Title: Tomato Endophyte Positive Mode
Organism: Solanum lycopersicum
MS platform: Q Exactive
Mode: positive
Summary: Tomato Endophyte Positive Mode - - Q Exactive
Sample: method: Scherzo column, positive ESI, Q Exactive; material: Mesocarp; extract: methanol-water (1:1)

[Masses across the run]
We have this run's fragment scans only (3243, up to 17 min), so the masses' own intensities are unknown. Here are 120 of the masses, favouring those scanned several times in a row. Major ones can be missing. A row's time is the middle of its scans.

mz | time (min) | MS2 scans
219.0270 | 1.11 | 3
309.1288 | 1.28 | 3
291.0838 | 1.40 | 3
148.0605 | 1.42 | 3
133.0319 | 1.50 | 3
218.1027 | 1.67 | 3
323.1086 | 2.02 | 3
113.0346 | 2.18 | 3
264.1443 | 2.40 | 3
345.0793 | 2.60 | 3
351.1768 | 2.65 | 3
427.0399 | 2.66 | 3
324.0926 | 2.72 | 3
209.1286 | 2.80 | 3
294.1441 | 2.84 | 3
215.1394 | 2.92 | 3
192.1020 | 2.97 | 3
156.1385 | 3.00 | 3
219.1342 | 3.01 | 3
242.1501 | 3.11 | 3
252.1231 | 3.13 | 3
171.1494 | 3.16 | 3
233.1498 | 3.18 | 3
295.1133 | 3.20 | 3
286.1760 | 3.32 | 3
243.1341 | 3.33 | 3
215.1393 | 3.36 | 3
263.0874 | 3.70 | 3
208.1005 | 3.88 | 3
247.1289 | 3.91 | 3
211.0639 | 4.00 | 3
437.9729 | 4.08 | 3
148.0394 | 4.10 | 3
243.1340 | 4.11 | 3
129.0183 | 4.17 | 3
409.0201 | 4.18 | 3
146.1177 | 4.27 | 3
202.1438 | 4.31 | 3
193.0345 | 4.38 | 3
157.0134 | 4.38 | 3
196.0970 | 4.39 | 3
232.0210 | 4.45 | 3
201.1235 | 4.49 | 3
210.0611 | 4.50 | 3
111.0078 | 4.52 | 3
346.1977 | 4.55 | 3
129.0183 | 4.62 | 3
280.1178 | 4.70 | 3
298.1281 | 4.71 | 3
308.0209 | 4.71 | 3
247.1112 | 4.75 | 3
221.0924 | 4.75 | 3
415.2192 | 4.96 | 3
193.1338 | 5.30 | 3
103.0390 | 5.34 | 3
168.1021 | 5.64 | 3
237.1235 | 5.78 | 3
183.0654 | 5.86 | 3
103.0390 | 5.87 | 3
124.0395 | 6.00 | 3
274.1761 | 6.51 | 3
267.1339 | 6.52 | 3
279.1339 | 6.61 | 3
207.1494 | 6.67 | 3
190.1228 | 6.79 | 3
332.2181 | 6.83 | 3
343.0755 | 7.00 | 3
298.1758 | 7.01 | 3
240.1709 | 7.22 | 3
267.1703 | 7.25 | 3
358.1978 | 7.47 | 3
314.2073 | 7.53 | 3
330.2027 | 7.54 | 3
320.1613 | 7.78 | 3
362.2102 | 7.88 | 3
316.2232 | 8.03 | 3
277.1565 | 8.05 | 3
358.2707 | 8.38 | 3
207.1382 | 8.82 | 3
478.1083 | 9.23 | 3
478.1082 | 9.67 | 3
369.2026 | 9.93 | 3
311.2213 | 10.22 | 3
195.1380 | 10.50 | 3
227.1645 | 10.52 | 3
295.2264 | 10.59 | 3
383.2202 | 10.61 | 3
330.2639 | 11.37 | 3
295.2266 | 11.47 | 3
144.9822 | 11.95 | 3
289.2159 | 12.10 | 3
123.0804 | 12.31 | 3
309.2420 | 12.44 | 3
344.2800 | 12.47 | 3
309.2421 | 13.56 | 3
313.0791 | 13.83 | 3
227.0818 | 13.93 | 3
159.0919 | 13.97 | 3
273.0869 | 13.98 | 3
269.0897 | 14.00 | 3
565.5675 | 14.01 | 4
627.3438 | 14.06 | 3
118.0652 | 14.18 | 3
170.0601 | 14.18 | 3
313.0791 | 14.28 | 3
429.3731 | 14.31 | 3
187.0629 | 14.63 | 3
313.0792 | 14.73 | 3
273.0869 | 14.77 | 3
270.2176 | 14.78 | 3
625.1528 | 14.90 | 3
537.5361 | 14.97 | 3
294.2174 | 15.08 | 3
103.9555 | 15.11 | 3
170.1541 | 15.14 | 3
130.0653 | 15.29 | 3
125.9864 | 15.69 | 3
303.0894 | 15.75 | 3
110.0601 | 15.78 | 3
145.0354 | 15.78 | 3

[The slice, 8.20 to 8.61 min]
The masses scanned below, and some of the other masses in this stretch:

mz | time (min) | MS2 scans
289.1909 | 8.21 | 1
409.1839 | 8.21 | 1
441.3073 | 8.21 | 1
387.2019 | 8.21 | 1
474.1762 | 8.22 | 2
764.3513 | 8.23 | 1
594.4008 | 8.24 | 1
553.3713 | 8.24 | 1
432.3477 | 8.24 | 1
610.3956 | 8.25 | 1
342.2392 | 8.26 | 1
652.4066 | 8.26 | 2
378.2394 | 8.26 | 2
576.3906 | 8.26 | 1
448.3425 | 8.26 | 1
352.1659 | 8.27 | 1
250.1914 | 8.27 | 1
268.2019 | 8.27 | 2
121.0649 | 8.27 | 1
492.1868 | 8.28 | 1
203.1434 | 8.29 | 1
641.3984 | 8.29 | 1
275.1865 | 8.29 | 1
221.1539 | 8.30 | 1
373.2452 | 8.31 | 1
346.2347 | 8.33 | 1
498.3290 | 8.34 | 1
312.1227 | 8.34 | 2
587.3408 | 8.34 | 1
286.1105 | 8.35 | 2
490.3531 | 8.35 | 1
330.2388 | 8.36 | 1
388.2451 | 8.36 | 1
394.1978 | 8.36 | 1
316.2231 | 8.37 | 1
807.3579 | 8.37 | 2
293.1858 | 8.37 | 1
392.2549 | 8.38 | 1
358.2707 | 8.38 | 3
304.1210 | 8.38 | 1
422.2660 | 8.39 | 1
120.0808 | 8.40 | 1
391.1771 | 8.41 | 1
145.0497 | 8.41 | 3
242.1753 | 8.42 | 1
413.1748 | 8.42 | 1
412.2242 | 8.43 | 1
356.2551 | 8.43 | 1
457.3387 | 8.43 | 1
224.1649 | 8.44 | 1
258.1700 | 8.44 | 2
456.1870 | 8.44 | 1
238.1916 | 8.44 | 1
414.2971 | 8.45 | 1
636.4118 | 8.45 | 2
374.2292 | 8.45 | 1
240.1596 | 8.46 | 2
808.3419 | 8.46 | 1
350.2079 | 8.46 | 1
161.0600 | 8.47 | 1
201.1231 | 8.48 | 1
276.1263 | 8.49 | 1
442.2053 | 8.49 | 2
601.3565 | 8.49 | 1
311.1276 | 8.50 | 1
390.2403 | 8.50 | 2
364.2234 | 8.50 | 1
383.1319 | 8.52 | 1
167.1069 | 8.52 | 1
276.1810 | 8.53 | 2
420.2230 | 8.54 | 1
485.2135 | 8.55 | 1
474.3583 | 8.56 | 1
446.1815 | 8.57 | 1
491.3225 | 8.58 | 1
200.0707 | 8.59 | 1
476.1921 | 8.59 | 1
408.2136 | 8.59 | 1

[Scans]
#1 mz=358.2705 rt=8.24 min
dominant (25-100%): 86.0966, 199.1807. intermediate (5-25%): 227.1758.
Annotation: Ion C18H36N3O4+, likely [M+H]+ of C18H35N3O4; structure open.
Annotated peaks:
  86.0966: C5H12N+
  199.1807: C11H23N2O+
  227.1758: C12H23N2O2+
Chance of each structure for C18H35N3O4 [M+H]+:
  Leu-leu-leu, CC(C)CC(N)C(=O)NC(CC(C)C)C(=O)NC(CC(C)C)C(=O)O 0.15
  Ile-Ile-Ile, CCC(C)C(N)C(=O)NC(C(=O)NC(C(=O)O)C(C)CC)C(C)CC 0.04
  not listed 0.81

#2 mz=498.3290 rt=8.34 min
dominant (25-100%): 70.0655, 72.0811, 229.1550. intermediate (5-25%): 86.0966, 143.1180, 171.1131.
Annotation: [M+H]+ of C24H43N5O6; a weak lead is CCC(C)C(N)C(=O)NC(C(=O)N1CCCC1C(=O)NC(C(=O)NC(C)C(=O)O)C(C)C)C(C)C or something close to it.
Annotated peaks:
  70.0655: C4H8N+
  72.0811: C4H10N+
  86.0966: C5H12N+
  143.1180: C7H15N2O+
  171.1131: C8H15N2O2+
  229.1550: C11H21N2O3+

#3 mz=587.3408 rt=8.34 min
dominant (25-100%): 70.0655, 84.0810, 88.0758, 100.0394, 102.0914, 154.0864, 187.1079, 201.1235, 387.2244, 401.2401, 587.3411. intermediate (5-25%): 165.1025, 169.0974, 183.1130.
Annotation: desmethylenylnocardamine, C26H46N6O9, [M+H]+, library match (level 2). SMILES O=C1CCC(=O)N(O)CCCCCNC(=O)CCC(=O)N(O)CCCCNC(=O)CCC(=O)N(O)CCCCCN1.
Annotated peaks:
  70.0655: C4H8N+
  84.0810: C5H10N+
  88.0758: C4H10NO+
  100.0394: C4H6NO2+
  102.0914: C5H12NO+
  154.0864: C8H12NO2+
  165.1025: C9H13N2O+
  169.0974: C8H13N2O2+
  183.1130: C9H15N2O2+
  187.1079: C8H15N2O3+
  201.1235: C9H17N2O3+
  387.2244: C17H31N4O6+
  401.2401: C18H33N4O6+
  587.3411: C26H47N6O9+ precursor

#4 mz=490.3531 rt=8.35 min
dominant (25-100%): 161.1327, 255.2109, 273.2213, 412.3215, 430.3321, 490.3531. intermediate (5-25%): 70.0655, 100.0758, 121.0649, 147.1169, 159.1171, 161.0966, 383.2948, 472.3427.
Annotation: The ion is C29H48NO5+. Likely class: Steroids and steroid derivatives.
Annotated peaks:
  70.0655: C4H8N+
  100.0758: C5H10NO+
  121.0649: C8H9O+
  147.1169: C11H15+
  159.1171: C12H15+
  161.0966: C11H13O+
  161.1327: C12H17+
  255.2109: C19H27+
  273.2213: C19H29O+
  383.2948: C26H39O2+
  412.3215: C27H42NO2+ (loss of C2H6O3)
  430.3321: C27H44NO3+ (loss of C2H4O2)
  472.3427: C29H46NO4+ (loss of H2O)
  490.3531: C29H48NO5+ precursor

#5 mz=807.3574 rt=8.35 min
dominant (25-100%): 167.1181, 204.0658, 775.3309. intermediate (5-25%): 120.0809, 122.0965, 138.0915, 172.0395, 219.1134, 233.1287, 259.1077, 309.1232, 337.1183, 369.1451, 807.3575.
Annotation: Mass differences fit CH4O to 775.3309. By mass alone: 167.1181 C9H15N2O+, 138.0915 C8H12NO+, 122.0965 C8H12N+, 120.0809 C8H10N+.

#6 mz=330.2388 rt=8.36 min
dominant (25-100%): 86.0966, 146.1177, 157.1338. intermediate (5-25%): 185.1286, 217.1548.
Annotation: Ion C16H32N3O4+, likely [M+H]+ of C16H31N3O4; structure open.
Annotated peaks:
  86.0966: C5H12N+
  146.1177: C7H16NO2+
  157.1338: C8H17N2O+
  185.1286: C9H17N2O2+
  217.1548: C10H21N2O3+

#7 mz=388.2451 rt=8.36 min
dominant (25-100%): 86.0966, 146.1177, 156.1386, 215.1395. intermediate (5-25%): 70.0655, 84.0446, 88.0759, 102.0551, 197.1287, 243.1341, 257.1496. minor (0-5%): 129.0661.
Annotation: Ion C18H34N3O6+, likely [M+H]+ of C18H33N3O6; structure open.
Annotated peaks:
  70.0655: C4H8N+
  84.0446: C4H6NO+
  86.0966: C5H12N+
  88.0759: C4H10NO+
  102.0551: C4H8NO2+
  129.0661: C5H9N2O2+
  146.1177: C7H16NO2+
  156.1386: C9H18NO+
  197.1287: C10H17N2O2+
  215.1395: C10H19N2O3+
  243.1341: C11H19N2O4+
  257.1496: C12H21N2O4+

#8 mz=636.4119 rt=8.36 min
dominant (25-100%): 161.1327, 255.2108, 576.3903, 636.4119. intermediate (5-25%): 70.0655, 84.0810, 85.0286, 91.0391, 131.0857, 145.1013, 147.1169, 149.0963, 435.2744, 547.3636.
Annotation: Ion C35H58NO9+, likely [M+H]+ of C35H57NO9; structure open.
Annotated peaks:
  70.0655: C4H8N+
  84.0810: C5H10N+
  85.0286: C4H5O2+
  91.0391: C3H7O3+
  131.0857: C10H11+
  145.1013: C11H13+
  147.1169: C11H15+
  149.0963: C10H13O+
  161.1327: C12H17+
  255.2108: C19H27+
  435.2744: C25H39O6+
  547.3636: C32H51O7+ (loss of C3H7NO2)
  576.3903: C33H54NO7+ (loss of C2H4O2)
  636.4119: C35H58NO9+ precursor
Chance of each structure for C35H57NO9 [M+H]+:
  CC(=O)OC1CC(C)CNC12OC1CC3C4CCC5CC(OC6OC(CO)C(O)C(O)C6O)CCC5(C)C4CCC3(C)C1C2C (in silico) 0.18
  not listed 0.82

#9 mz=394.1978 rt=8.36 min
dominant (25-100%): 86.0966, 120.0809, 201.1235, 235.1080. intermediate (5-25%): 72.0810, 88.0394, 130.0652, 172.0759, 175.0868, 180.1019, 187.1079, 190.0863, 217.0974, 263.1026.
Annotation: Ion C19H28N3O6+, likely [M+H]+ of C19H27N3O6; structure open.
Annotated peaks:
  72.0810: C4H10N+
  86.0966: C5H12N+
  88.0394: C3H6NO2+
  120.0809: C8H10N+
  130.0652: C9H8N+
  172.0759: C11H10NO+
  175.0868: C10H11N2O+
  180.1019: C10H14NO2+
  187.1079: C8H15N2O3+
  190.0863: C11H12NO2+
  201.1235: C9H17N2O3+
  217.0974: C12H13N2O2+
  235.1080: C12H15N2O3+
  263.1026: C13H15N2O4+

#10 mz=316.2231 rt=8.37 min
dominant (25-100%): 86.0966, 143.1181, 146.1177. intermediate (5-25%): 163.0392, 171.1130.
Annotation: Ion C15H30N3O4+, likely [M+H]+ of C15H29N3O4; structure open.
Annotated peaks:
  86.0966: C5H12N+
  143.1181: C7H15N2O+
  146.1177: C7H16NO2+
  163.0392: C9H7O3+
  171.1130: C8H15N2O2+

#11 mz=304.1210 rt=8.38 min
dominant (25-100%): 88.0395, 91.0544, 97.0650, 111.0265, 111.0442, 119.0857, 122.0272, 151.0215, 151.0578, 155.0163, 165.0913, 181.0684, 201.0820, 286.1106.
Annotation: Ion C13H22NO5S+, likely [M+H]+ of C13H21NO5S; structure open.
Annotated peaks:
  88.0395: C3H6NO2+
  91.0544: C7H7+
  97.0650: C6H9O+
  111.0265: C6H7S+
  111.0442: C6H7O2+
  119.0857: C9H11+
  122.0272: C3H8NO2S+
  151.0215: C8H7OS+
  151.0578: C9H11S+
  155.0163: C7H7O2S+
  165.0913: C10H13O2+
  181.0684: C10H13OS+
  286.1106: C13H20NO4S+ (loss of H2O)

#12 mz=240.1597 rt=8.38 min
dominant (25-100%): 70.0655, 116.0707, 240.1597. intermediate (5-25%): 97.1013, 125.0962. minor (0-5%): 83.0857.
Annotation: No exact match. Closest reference: 3-hydroxylauroyl proline, CCCCCCCCCC(O)CC(=O)N1CCCC1C(=O)O ([M+H-H2O]+ 296.2220), shifted by -56.0626 (-C4H8). 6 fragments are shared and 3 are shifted. Ion formula C13H22NO3+. Treat the relationship as a lead only.
Annotated peaks:
  70.0655: C4H8N+
  83.0857: C6H11+
  97.1013: C7H13+
  116.0707: C5H10NO2+
  125.0962: C8H13O+
  240.1597: C13H22NO3+ precursor

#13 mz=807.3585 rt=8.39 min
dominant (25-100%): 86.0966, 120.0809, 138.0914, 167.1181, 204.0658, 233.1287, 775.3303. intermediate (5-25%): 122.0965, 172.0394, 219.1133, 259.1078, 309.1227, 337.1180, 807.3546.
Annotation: Mass differences fit CH4O to 775.3303. By mass alone: 167.1181 C9H15N2O+, 138.0914 C8H12NO+, 122.0965 C8H12N+, 120.0809 C8H10N+, 86.0966 C5H12N+.

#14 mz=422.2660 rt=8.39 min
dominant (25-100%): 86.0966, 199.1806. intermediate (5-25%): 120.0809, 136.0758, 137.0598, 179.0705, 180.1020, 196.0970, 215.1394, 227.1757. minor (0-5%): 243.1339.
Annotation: Ion C22H36N3O5+, likely [M+H]+ of C22H35N3O5; structure open.
Annotated peaks:
  86.0966: C5H12N+
  120.0809: C8H10N+
  136.0758: C8H10NO+
  137.0598: C8H9O2+
  179.0705: C10H11O3+
  180.1020: C10H14NO2+
  196.0970: C10H14NO3+
  199.1806: C11H23N2O+
  215.1394: C10H19N2O3+
  227.1757: C12H23N2O2+
  243.1339: C11H19N2O4+

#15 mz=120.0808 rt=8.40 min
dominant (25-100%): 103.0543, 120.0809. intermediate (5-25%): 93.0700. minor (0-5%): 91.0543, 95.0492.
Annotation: The ion is C8H10N+. Possibly formed in the source.
Annotated peaks:
  91.0543: C7H7+ (loss of CH3N)
  93.0700: C7H9+ (loss of HCN)
  103.0543: C8H7+ (loss of NH3)
  120.0809: C8H10N+ precursor

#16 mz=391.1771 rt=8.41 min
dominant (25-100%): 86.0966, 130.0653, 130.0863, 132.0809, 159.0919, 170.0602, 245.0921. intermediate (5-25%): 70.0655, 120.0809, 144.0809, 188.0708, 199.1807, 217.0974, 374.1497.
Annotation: Level 3: C22H22N4O3 | [M+H]+ | H-trp-trp-oh or isomer | NC(Cc1c[nH]c2ccccc12)C(=O)NC(Cc1c[nH]c2ccccc12)C(=O)O.
Annotated peaks:
  70.0655: C4H8N+
  86.0966: C5H12N+
  120.0809: C8H10N+
  130.0653: C9H8N+
  132.0809: C9H10N+
  144.0809: C10H10N+
  159.0919: C10H11N2+
  170.0602: C11H8NO+
  188.0708: C11H10NO2+
  217.0974: C12H13N2O2+
  245.0921: C13H13N2O3+
  374.1497: C22H20N3O3+ (loss of NH3)

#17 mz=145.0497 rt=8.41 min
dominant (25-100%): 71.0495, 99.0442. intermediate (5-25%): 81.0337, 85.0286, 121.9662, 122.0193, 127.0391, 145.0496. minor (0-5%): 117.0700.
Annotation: The ion is C6H9O4+.
Annotated peaks:
  71.0495: C4H7O+ (loss of C2H2O3)
  81.0337: C5H5O+ (loss of CH2O2 + H2O)
  85.0286: C4H5O2+ (loss of C2H4O2)
  99.0442: C5H7O2+ (loss of CH2O2)
  127.0391: C6H7O3+ (loss of H2O)
  145.0496: C6H9O4+ precursor

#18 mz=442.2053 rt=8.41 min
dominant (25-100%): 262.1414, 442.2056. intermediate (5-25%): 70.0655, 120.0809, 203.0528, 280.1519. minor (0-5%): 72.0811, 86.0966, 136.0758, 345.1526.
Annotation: Ion C19H33NNaO9+, likely [M+Na]+ of C19H33NO9; structure open.
Annotated peaks:
  70.0655: C4H8N+
  72.0811: C4H10N+
  86.0966: C5H12N+
  120.0809: C8H10N+
  136.0758: C8H10NO+
  203.0528: C6H12NaO6+
  262.1414: C13H21NNaO3+
  280.1519: C13H23NNaO4+
  345.1526: C14H26NaO8+ (loss of C5H7NO)
  442.2056: C19H33NNaO9+ precursor

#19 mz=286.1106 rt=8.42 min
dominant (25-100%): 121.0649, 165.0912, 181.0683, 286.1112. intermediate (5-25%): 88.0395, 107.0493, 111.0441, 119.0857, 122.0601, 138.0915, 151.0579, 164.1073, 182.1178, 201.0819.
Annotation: Elutes with scan 11, and the two masses fit one molecule, C13H21NO5S, as [M+H]+ there and [M+H-H2O]+ here. The ion is then C13H20NO4S+.
Annotated peaks:
  88.0395: C3H6NO2+
  107.0493: C7H7O+
  111.0441: C6H7O2+
  119.0857: C9H11+
  121.0649: C8H9O+
  122.0601: C7H8NO+
  138.0915: C8H12NO+
  151.0579: C9H11S+
  164.1073: C10H14NO+
  165.0912: C10H13O2+
  181.0683: C10H13OS+
  182.1178: C10H16NO2+
  286.1112: C13H20NO4S+ precursor

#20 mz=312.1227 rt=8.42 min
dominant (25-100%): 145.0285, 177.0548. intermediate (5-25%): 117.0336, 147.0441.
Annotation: The ion is C18H18NO4+.
Annotated peaks:
  117.0336: C8H5O+
  145.0285: C9H5O2+
  147.0441: C9H7O2+
  177.0548: C10H9O3+

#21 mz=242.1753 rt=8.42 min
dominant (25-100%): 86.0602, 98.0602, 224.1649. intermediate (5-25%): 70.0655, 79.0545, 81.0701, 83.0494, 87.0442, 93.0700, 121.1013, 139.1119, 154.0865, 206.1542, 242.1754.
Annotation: Ion C13H24NO3+, likely [M+H]+ of C13H23NO3; structure open.
Annotated peaks:
  70.0655: C4H8N+
  79.0545: C6H7+
  81.0701: C6H9+
  83.0494: C5H7O+
  86.0602: C4H8NO+
  87.0442: C4H7O2+
  93.0700: C7H9+
  98.0602: C5H8NO+
  121.1013: C9H13+
  139.1119: C9H15O+
  154.0865: C8H12NO2+ (loss of C5H12O)
  206.1542: C13H20NO+ (loss of 2 H2O)
  224.1649: C13H22NO2+ (loss of H2O)
  242.1754: C13H24NO3+ precursor

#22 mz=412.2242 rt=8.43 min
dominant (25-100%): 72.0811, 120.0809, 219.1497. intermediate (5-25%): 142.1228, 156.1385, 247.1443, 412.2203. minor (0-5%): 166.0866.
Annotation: Ion C23H30N3O4+, likely [M+H]+ of C23H29N3O4; structure open.
Annotated peaks:
  72.0811: C4H10N+
  120.0809: C8H10N+
  142.1228: C8H16NO+
  156.1385: C9H18NO+
  166.0866: C9H12NO2+
  219.1497: C13H19N2O+
  247.1443: C14H19N2O2+
  412.2203: C23H30N3O4+ precursor

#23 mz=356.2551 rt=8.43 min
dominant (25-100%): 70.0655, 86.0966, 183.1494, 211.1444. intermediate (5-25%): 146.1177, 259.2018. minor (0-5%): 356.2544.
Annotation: Ion C18H34N3O4+, likely [M+H]+ of C18H33N3O4; structure open.
Annotated peaks:
  70.0655: C4H8N+
  86.0966: C5H12N+
  146.1177: C7H16NO2+
  183.1494: C10H19N2O+
  211.1444: C11H19N2O2+
  259.2018: C13H27N2O3+ (loss of C5H7NO)
  356.2544: C18H34N3O4+ precursor
Chance of each structure for C18H33N3O4 [M+H]+:
  CCC(C)C(NC(=O)C1CCCN1)C(=O)NC(CC(C)C)C(=O)OC (in silico) 0.05
  COC(=O)C(CC(C)C)NC(=O)C(CC(C)C)NC(=O)C1CCCN1 (in silico) 0.03
  CCC(C)C(NC(=O)C1CCCN1)C(=O)NC(C(=O)OC)C(C)CC (in silico) 0.03
  not listed 0.89

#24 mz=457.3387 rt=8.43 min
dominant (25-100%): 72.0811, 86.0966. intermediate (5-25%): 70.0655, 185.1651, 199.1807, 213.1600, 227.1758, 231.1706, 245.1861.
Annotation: Ion C23H45N4O5+, likely [M+H]+ of C23H44N4O5; structure open.
Annotated peaks:
  70.0655: C4H8N+
  72.0811: C4H10N+
  86.0966: C5H12N+
  185.1651: C10H21N2O+
  199.1807: C11H23N2O+
  213.1600: C11H21N2O2+
  227.1758: C12H23N2O2+
  231.1706: C11H23N2O3+
  245.1861: C12H25N2O3+

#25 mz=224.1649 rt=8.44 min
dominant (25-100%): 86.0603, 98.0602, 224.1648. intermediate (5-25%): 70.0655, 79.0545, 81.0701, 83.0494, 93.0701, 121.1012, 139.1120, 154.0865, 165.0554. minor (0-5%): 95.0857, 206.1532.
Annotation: Elutes with scan 21, and together they fit one molecule, C13H23NO3, as [M+H]+ there and [M+H-H2O]+ here. That would make the ion C13H22NO2+.
Annotated peaks:
  70.0655: C4H8N+
  79.0545: C6H7+
  81.0701: C6H9+
  83.0494: C5H7O+
  86.0603: C4H8NO+
  93.0701: C7H9+
  95.0857: C7H11+
  98.0602: C5H8NO+
  121.1012: C9H13+
  139.1120: C9H15O+ (loss of C4H7NO)
  154.0865: C8H12NO2+ (loss of C5H10)
  206.1532: C13H20NO+ (loss of H2O)
  224.1648: C13H22NO2+ precursor

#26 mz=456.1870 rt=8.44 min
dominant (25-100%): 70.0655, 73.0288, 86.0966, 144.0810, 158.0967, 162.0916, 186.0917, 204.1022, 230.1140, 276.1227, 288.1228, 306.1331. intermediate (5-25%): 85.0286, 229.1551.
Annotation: Comes out with scan 22, and the two masses fit one molecule, C23H29N3O4, as [M+H]+ there and [M+2Na-H]+ here. Going by this scan only: Ion C21H30NO10+, likely [M+H]+ of C21H29NO10; structure open.
Annotated peaks:
  70.0655: C4H8N+
  73.0288: C3H5O2+
  85.0286: C4H5O2+
  86.0966: C5H12N+
  144.0810: C10H10N+
  158.0967: C11H12N+
  162.0916: C10H12NO+
  186.0917: C12H12NO+
  204.1022: C12H14NO2+
  276.1227: C15H18NO4+
  288.1228: C16H18NO4+
  306.1331: C16H20NO5+

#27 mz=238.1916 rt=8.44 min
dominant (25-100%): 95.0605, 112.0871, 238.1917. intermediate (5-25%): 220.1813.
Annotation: Ion C13H24N3O+, likely [M+H]+ of C13H23N3O; structure open.
Annotated peaks:
  95.0605: C5H7N2+
  112.0871: C5H10N3+
  220.1813: C13H22N3+ (loss of H2O)
  238.1917: C13H24N3O+ precursor

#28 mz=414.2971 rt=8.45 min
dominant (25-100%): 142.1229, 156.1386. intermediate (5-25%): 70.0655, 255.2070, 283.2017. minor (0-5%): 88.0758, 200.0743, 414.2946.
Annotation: By mass alone: 156.1386 C9H18NO+, 142.1229 C8H16NO+, 70.0655 C4H8N+. Tentative formulas, best first: C21H40N3O5+, score 0.32.

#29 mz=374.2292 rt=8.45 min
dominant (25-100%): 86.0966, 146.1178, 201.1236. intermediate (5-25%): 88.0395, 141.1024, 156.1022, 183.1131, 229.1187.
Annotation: Ion C17H32N3O6+, likely [M+H]+ of C17H31N3O6; structure open.
Annotated peaks:
  86.0966: C5H12N+
  88.0395: C3H6NO2+
  141.1024: C7H13N2O+
  146.1178: C7H16NO2+
  156.1022: C8H14NO2+
  183.1131: C9H15N2O2+
  201.1236: C9H17N2O3+
  229.1187: C10H17N2O4+

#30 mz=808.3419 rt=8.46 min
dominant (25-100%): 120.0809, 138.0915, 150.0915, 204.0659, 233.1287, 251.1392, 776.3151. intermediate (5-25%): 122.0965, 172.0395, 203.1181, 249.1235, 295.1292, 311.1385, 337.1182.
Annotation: Tentative composition C40H50N5O13+.
Annotated peaks:
  120.0809: C8H10N+
  122.0965: C8H12N+
  138.0915: C8H12NO+
  150.0915: C9H12NO+
  172.0395: C10H6NO2+
  203.1181: C12H15N2O+
  204.0659: C11H10NO3+
  233.1287: C13H17N2O2+
  249.1235: C13H17N2O3+
  251.1392: C13H19N2O3+
  295.1292: C14H19N2O5+
  311.1385: C18H19N2O3+
  337.1182: C19H17N2O4+
  776.3151: C39H46N5O12+ (loss of CH4O)

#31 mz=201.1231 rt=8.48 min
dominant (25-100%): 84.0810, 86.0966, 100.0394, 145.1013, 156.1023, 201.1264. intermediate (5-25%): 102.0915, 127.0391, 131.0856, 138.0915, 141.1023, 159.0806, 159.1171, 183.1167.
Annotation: Mass differences fit CH3NO to 156.1023, C2H4O2 to 141.1023. By mass alone: 156.1023 C8H14NO2+, 141.1023 C7H13N2O+, 138.0915 C8H12NO+, 127.0391 C6H7O3+, 102.0915 C5H12NO+, 100.0394 C4H6NO2+, 86.0966 C5H12N+, 84.0810 C5H10N+. Tentative formulas, best first: C9H17N2O3+, score 0.46.

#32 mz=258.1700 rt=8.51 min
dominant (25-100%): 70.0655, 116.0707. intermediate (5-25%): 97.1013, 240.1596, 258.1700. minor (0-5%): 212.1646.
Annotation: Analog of 3-hydroxyundecanoyl proline (CCCCCCCCC(O)CC(=O)N1CCCC1C(=O)O); mass difference -42.0470, -C3H6. (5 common, 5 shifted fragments) Likely C13H23NO4, observed as [M+H]+. Probably C3H6 fewer (shorter chain); the site is not known.
Annotated peaks:
  70.0655: C4H8N+
  97.1013: C7H13+
  116.0707: C5H10NO2+
  212.1646: C12H22NO2+ (loss of CH2O2)
  240.1596: C13H22NO3+ (loss of H2O)
  258.1700: C13H24NO4+ precursor

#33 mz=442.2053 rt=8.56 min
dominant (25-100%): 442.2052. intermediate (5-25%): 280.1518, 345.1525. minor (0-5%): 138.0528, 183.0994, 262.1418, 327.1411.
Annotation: Ion C19H33NNaO9+, likely [M+Na]+ of C19H33NO9; structure open. Likely class: Fatty Acyls.
Annotated peaks:
  138.0528: C5H9NNaO2+
  183.0994: C8H16NaO3+
  262.1418: C13H21NNaO3+
  280.1518: C13H23NNaO4+
  327.1411: C14H24NaO7+
  345.1525: C14H26NaO8+ (loss of C5H7NO)
  442.2052: C19H33NNaO9+ precursor

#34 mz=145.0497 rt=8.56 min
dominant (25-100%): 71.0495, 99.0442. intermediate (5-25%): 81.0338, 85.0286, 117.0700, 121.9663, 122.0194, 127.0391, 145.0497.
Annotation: The ion is C6H9O4+.
Annotated peaks:
  71.0495: C4H7O+ (loss of C2H2O3)
  81.0338: C5H5O+ (loss of CH2O2 + H2O)
  85.0286: C4H5O2+ (loss of C2H4O2)
  99.0442: C5H7O2+ (loss of CH2O2)
  127.0391: C6H7O3+ (loss of H2O)
  145.0497: C6H9O4+ precursor

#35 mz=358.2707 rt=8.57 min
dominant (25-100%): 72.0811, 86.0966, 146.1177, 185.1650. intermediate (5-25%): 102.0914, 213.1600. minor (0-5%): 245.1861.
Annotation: Ion C18H36N3O4+, likely [M+H]+ of C18H35N3O4; structure open.
Annotated peaks:
  72.0811: C4H10N+
  86.0966: C5H12N+
  102.0914: C5H12NO+
  146.1177: C7H16NO2+
  185.1650: C10H21N2O+
  213.1600: C11H21N2O2+
  245.1861: C12H25N2O3+

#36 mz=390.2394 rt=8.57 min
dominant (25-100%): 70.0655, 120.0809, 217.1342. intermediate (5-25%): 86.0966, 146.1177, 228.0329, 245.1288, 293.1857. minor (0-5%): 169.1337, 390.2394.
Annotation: Ion C21H32N3O4+, likely [M+H]+ of C21H31N3O4; structure open.
Annotated peaks:
  70.0655: C4H8N+
  86.0966: C5H12N+
  120.0809: C8H10N+
  146.1177: C7H16NO2+
  169.1337: C9H17N2O+
  217.1342: C13H17N2O+
  245.1288: C14H17N2O2+
  293.1857: C16H25N2O3+ (loss of C5H7NO)
  390.2394: C21H32N3O4+ precursor
Chance of each structure for C21H31N3O4 [M+H]+:
  COC(=O)C(CC(C)C)NC(=O)C(Cc1ccccc1)NC(=O)C1CCCN1 (in silico) 0.11
  CCC(C)C(NC(=O)C(Cc1ccccc1)NC(=O)C1CCCN1)C(=O)OC (in silico) 0.06
  not listed 0.83

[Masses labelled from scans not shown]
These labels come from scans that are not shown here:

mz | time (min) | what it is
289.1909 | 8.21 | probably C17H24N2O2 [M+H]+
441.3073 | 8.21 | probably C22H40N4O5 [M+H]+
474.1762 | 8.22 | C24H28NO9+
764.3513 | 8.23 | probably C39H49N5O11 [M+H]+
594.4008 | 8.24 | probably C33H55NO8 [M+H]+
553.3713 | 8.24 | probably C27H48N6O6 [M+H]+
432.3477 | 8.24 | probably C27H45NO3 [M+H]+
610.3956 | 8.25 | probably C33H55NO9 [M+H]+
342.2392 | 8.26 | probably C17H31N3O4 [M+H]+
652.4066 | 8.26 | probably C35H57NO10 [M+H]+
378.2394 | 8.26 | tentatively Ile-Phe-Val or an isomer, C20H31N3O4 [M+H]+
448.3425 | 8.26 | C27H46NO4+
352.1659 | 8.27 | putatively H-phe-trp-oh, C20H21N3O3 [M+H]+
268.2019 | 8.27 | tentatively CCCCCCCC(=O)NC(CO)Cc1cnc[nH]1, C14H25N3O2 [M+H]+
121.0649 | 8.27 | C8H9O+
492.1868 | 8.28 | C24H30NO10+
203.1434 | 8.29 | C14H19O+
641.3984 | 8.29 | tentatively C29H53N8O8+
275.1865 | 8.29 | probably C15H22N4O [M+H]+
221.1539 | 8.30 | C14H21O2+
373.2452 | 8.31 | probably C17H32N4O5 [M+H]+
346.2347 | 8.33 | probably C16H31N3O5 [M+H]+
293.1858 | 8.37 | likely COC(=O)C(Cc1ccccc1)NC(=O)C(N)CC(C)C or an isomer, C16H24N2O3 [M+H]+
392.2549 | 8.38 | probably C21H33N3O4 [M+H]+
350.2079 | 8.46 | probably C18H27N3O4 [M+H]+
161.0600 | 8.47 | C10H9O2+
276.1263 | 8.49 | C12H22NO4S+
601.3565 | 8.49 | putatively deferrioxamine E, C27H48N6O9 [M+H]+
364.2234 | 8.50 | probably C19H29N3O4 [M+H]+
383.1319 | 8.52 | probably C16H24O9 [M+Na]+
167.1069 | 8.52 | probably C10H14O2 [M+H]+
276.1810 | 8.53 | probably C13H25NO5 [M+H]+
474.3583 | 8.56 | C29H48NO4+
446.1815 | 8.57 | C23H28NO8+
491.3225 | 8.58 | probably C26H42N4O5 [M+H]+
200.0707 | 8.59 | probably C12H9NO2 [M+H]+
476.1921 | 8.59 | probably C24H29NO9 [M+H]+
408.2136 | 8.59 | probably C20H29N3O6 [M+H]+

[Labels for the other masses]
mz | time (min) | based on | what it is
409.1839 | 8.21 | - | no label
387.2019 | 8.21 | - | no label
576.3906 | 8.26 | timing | probably [M+H-H2O]+ of the molecule that gives 594.4008 (C33H55NO8)
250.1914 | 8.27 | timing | probably [M+H-H2O]+ of the molecule that gives 268.2019 (tentatively CCCCCCCC(=O)NC(CO)Cc1cnc[nH]1)
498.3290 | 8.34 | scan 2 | tentatively CCC(C)C(N)C(=O)NC(C(=O)N1CCCC1C(=O)NC(C(=O)NC(C)C(=O)O)C(C)C)C(C)C or an isomer, C24H43N5O6 [M+H]+
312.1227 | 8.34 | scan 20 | C18H18NO4+
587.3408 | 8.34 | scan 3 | putatively desmethylenylnocardamine, C26H46N6O9 [M+H]+
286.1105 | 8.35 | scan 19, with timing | probably [M+H-H2O]+ of the molecule that gives 304.1210 (C13H21NO5S)
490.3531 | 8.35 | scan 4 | C29H48NO5+
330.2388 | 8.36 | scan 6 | probably C16H31N3O4 [M+H]+
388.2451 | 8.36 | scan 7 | probably C18H33N3O6 [M+H]+
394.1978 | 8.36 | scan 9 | probably C19H27N3O6 [M+H]+
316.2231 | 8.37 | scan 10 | probably C15H29N3O4 [M+H]+
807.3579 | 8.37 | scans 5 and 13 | no label
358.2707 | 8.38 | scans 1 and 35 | probably C18H35N3O4 [M+H]+
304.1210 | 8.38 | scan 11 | probably C13H21NO5S [M+H]+
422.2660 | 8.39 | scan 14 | probably C22H35N3O5 [M+H]+
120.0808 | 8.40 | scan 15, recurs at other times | C8H10N+ (perhaps background, or a peak's tail)
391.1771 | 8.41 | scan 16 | tentatively H-trp-trp-oh or an isomer, C22H22N4O3 [M+H]+
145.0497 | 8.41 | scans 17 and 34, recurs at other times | C6H9O4+ (perhaps background, or a peak's tail)
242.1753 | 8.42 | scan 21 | probably C13H23NO3 [M+H]+
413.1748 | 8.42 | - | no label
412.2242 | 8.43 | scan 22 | probably C23H29N3O4 [M+H]+
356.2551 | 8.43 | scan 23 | probably C18H33N3O4 [M+H]+
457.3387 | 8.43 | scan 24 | probably C23H44N4O5 [M+H]+
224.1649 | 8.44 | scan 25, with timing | probably [M+H-H2O]+ of the molecule that gives 242.1753 (C13H23NO3)
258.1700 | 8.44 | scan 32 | probably C13H23NO4 [M+H]+
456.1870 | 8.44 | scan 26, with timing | probably C21H29NO10 [M+H]+, though it may just be [M+2Na-H]+ of the molecule that gives 412.2242 (C23H29N3O4)
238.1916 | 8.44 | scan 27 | probably C13H23N3O [M+H]+
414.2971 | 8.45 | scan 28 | no label
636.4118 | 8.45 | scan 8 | probably C35H57NO9 [M+H]+
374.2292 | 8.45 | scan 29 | probably C17H31N3O6 [M+H]+
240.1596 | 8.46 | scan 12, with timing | probably [M+H-H2O]+ of the molecule that gives 258.1700 (C13H23NO4)
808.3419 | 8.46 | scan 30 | tentatively C40H50N5O13+
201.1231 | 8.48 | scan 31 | no label
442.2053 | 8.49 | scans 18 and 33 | probably C19H33NO9 [M+Na]+
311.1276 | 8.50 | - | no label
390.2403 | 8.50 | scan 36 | probably C21H31N3O4 [M+H]+
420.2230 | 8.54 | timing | probably [M+H]+ of the molecule that gives 442.2053 (C19H33NO9)
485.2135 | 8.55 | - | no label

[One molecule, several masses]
- At 8.24 min, 2 masses probably come from one molecule, C33H55NO8: 594.4008 [M+H]+ and 576.3906 [M+H-H2O]+.
- At 8.27 min, 2 masses probably come from one molecule, tentatively CCCCCCCC(=O)NC(CO)Cc1cnc[nH]1 (C14H25N3O2): 268.2019 [M+H]+ and 250.1914 [M+H-H2O]+.
- At 8.38 min, 2 masses probably come from one molecule, C13H21NO5S: 304.1210 [M+H]+ and 286.1105 [M+H-H2O]+.
- At 8.42 min, 2 masses probably come from one molecule, C13H23NO3: 242.1753 [M+H]+ and 224.1649 [M+H-H2O]+.
- At 8.44 min, 2 masses probably come from one molecule, C13H23NO4: 258.1700 [M+H]+ and 240.1596 [M+H-H2O]+.
- At 8.49 min, 2 masses probably come from one molecule, C19H33NO9: 442.2053 [M+Na]+ and 420.2230 [M+H]+.